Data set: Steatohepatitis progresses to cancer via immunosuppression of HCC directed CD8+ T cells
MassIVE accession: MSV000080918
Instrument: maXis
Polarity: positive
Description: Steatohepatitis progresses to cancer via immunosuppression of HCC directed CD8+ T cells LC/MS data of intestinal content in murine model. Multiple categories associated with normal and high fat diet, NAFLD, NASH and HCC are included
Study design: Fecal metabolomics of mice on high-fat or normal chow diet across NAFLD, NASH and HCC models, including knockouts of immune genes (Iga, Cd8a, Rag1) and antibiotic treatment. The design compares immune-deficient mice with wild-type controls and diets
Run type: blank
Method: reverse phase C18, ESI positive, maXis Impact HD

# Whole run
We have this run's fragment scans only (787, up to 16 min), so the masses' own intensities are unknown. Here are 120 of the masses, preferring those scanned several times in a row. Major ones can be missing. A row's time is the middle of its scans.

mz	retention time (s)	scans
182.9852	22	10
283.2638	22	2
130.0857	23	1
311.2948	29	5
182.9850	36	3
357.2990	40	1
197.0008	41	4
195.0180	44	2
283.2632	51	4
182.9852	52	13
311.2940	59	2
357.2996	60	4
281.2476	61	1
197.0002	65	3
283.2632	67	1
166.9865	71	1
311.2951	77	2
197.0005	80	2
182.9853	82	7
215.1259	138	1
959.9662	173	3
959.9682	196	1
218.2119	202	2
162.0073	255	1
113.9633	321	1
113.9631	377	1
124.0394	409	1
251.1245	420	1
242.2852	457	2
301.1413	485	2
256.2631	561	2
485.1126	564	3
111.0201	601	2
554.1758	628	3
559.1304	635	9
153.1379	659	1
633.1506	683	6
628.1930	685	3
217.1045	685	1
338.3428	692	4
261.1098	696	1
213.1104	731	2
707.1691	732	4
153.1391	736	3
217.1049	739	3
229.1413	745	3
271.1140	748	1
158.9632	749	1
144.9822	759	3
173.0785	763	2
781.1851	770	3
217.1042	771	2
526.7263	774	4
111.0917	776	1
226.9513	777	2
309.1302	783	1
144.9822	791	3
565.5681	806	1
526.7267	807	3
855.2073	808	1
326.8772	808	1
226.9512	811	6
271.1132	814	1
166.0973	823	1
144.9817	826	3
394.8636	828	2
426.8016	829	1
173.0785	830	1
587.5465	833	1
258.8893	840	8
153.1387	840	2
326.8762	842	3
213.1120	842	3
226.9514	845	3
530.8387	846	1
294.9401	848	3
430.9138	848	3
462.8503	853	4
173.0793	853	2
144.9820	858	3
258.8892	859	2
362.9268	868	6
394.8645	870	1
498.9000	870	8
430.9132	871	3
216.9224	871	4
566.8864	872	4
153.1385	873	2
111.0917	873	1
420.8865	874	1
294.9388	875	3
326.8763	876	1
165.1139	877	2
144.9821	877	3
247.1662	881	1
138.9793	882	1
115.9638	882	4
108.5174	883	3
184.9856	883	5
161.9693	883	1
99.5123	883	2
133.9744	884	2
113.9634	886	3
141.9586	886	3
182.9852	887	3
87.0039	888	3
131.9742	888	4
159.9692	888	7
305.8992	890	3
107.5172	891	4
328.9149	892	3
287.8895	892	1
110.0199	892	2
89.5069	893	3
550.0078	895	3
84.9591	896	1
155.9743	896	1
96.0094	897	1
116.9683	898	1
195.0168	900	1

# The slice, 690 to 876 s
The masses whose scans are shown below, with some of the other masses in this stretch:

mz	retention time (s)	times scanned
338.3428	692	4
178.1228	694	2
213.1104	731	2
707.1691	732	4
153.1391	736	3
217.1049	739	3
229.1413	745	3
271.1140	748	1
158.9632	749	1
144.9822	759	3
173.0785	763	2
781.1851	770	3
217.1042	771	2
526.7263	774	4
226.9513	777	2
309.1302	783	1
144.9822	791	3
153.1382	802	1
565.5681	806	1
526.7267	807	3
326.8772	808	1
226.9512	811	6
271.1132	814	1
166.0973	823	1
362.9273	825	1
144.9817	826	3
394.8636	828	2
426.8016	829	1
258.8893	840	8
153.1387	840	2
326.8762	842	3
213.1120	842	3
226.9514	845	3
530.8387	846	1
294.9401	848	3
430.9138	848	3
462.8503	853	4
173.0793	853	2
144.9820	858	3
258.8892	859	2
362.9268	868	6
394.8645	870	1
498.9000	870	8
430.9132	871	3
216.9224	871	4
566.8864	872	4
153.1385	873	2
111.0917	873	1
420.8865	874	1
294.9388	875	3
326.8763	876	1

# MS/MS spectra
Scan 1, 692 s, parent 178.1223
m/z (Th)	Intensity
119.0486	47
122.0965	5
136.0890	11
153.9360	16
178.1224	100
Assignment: Composition C11H16NO+; not identified further.
Peaks: 178.1224 C11H16NO+ (precursor); 122.0965 C8H12N+ loss of C3H4O; 119.0486 C8H7O+ loss of C3H9N

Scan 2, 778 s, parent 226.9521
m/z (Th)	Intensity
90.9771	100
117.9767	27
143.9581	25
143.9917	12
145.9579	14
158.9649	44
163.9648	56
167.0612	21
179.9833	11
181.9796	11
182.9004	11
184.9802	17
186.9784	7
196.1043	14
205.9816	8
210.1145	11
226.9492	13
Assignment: Reads as salt cluster ion. A better scan would help confirm this.

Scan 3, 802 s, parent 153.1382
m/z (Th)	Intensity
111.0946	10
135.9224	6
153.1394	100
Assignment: Ion formula probably C9H17N2+. A better scan would help confirm this.

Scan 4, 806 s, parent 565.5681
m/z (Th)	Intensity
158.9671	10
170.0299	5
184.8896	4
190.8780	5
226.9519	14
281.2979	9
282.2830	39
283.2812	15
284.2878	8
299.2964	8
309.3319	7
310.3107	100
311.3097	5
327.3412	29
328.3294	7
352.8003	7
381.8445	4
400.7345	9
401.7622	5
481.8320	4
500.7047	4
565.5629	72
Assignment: Tentatively N-[2-(hexadecanoylamino)ethyl]octadecanamide, CCCCCCCCCCCCCCCCCC(=O)NCCNC(=O)CCCCCCCCCCCCCCC or a related isomer (C36H72N2O2, [M+H]+). A better scan would help confirm this.
Peaks: 565.5629 C36H73N2O2+ (precursor); 310.3107 C20H40NO+; 299.2964 C19H39O2+; 281.2979 C18H37N2+

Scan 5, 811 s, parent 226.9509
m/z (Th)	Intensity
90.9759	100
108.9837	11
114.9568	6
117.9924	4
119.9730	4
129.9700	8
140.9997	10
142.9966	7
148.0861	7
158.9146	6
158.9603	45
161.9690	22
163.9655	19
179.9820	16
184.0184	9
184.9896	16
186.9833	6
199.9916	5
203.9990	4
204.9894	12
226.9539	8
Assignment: Reads as salt cluster ion. A better scan would help confirm this.

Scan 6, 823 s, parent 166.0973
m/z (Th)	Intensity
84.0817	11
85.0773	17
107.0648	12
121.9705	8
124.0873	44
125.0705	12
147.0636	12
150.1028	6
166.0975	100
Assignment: C8H12N3O+; most likely C8H11N3O as [M+H]+. No structure assigned.
Peaks: 166.0975 C8H12N3O+ (precursor); 125.0705 C6H9N2O+ loss of C2H3N; 124.0873 C6H10N3+ loss of C2H2O; 85.0773 C4H9N2+ loss of C4H3NO; 84.0817 C5H10N+ loss of C3H2N2O

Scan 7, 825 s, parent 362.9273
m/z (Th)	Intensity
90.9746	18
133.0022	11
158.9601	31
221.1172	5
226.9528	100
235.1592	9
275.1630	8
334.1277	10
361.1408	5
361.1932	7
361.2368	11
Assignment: Reads as salt cluster ion. A better scan would help confirm this.

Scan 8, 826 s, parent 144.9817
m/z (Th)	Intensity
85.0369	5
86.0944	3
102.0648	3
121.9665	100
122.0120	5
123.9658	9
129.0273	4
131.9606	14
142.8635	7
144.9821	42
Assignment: Reads as inorganic or metal-containing ion.

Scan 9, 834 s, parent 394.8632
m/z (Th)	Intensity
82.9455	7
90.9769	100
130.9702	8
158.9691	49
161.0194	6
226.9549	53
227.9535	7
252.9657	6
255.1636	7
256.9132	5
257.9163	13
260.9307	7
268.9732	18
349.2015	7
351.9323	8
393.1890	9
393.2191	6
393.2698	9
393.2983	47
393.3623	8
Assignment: Reads as inorganic or metal-containing ion. A better scan would help confirm this.

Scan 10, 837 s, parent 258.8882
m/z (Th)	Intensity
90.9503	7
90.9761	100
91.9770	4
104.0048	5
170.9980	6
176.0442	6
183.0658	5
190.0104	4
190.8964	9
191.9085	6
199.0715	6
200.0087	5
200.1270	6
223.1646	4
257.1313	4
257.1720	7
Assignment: Reads as inorganic or metal-containing ion.

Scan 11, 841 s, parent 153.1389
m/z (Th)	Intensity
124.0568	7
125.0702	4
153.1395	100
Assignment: Ion formula probably C9H17N2+. A better scan would help confirm this.

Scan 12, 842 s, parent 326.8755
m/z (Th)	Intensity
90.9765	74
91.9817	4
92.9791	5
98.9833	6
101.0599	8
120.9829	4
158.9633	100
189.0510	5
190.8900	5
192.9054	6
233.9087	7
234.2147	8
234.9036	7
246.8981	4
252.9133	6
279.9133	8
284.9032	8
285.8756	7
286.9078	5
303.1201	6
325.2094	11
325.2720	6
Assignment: Reads as inorganic or metal-containing ion. A better scan would help confirm this.

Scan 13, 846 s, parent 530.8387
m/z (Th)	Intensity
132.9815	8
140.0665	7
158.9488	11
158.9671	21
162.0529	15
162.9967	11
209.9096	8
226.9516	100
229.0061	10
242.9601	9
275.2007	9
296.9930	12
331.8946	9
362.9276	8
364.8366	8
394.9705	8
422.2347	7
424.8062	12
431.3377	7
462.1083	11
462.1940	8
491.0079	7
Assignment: Reads as inorganic or metal-containing ion. A better scan would help confirm this.

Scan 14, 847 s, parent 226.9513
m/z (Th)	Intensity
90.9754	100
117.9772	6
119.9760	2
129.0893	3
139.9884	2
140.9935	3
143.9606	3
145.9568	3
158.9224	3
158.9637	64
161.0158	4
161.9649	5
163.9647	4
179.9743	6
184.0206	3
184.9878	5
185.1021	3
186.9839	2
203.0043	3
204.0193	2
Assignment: Reads as salt cluster ion.

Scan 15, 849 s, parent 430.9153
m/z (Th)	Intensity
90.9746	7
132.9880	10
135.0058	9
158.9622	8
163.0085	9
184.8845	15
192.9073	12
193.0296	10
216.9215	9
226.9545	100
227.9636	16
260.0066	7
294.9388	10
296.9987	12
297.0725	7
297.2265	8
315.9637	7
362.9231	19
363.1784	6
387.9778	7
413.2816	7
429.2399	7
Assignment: Reads as salt cluster ion. A better scan would help confirm this.

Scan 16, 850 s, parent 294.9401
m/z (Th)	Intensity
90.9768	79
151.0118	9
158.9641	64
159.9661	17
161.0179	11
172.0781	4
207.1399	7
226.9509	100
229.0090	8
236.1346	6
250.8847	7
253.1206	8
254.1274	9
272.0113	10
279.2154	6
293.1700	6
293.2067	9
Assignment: Reads as salt cluster ion.

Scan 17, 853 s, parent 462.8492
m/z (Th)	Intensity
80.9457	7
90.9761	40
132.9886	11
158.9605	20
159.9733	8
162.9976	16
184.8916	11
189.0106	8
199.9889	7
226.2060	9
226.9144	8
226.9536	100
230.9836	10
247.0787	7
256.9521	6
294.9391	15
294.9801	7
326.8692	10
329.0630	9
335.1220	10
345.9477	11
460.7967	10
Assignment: Reads as inorganic or metal-containing ion. A better scan would help confirm this.

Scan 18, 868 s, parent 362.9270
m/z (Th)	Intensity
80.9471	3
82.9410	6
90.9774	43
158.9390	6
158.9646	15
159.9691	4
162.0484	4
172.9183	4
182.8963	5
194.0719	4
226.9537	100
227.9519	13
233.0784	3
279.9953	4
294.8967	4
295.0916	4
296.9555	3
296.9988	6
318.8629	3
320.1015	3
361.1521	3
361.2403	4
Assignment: Reads as salt cluster ion.

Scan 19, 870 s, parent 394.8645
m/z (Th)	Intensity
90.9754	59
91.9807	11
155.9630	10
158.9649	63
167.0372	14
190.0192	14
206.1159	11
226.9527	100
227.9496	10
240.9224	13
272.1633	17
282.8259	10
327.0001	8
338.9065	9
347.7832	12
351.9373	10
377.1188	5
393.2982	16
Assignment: Reads as inorganic or metal-containing ion.

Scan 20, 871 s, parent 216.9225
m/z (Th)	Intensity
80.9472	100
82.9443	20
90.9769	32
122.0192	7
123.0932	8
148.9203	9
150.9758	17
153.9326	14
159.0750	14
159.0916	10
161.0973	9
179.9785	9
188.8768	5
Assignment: Probably not a sample metabolite as such: salt cluster ion, C2O2ClF3Na3+.

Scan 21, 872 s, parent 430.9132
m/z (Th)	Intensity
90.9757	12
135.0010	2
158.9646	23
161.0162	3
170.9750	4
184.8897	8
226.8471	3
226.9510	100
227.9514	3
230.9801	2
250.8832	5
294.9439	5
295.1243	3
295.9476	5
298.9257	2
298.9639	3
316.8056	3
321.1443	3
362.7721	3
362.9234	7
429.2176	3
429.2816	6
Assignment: Reads as salt cluster ion.

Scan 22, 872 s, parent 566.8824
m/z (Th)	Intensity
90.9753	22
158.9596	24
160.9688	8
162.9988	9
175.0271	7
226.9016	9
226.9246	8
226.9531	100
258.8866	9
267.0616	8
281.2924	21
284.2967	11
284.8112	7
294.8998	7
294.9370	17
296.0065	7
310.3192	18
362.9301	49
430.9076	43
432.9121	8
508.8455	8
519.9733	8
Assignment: Reads as inorganic or metal-containing ion. A better scan would help confirm this.

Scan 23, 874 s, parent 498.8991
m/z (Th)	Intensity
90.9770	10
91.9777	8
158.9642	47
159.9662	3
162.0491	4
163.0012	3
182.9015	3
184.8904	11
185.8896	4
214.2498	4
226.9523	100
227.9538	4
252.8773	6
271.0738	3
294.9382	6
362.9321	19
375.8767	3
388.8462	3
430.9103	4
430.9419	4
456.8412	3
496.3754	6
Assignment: Reads as salt cluster ion.

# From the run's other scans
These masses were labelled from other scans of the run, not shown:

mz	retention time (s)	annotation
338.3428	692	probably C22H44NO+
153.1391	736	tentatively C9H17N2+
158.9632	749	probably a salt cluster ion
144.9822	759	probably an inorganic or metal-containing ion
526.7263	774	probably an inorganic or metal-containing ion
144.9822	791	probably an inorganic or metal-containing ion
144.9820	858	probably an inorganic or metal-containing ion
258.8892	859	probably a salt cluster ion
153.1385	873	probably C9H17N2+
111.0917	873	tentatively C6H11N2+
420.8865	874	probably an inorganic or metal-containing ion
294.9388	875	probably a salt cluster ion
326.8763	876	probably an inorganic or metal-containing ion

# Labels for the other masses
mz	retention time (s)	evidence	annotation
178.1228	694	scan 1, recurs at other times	C11H16NO+ (perhaps background, or a peak's tail)
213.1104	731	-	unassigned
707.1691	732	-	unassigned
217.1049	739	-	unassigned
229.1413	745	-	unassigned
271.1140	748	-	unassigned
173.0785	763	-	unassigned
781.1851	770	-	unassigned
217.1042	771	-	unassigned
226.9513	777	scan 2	probably a salt cluster ion
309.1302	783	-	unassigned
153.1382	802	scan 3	tentatively C9H17N2+
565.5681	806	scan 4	tentatively N-[2-(hexadecanoylamino)ethyl]octadecanamide or an isomer, C36H72N2O2 [M+H]+, usually a lab contaminant
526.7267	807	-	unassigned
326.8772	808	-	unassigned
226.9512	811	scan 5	probably a salt cluster ion
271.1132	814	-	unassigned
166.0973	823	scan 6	probably C8H11N3O [M+H]+
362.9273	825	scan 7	probably a salt cluster ion
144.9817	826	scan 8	probably an inorganic or metal-containing ion
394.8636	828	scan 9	probably an inorganic or metal-containing ion
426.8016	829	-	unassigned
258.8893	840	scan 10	probably an inorganic or metal-containing ion
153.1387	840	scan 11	tentatively C9H17N2+
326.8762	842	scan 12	probably an inorganic or metal-containing ion
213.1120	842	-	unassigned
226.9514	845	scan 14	probably a salt cluster ion
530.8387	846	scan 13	probably an inorganic or metal-containing ion
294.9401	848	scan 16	probably a salt cluster ion
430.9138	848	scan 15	probably a salt cluster ion
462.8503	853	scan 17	probably an inorganic or metal-containing ion
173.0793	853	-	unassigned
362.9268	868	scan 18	probably a salt cluster ion
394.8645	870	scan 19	probably an inorganic or metal-containing ion
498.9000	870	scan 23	probably a salt cluster ion
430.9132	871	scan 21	probably a salt cluster ion
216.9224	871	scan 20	probably a salt cluster ion
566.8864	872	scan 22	probably an inorganic or metal-containing ion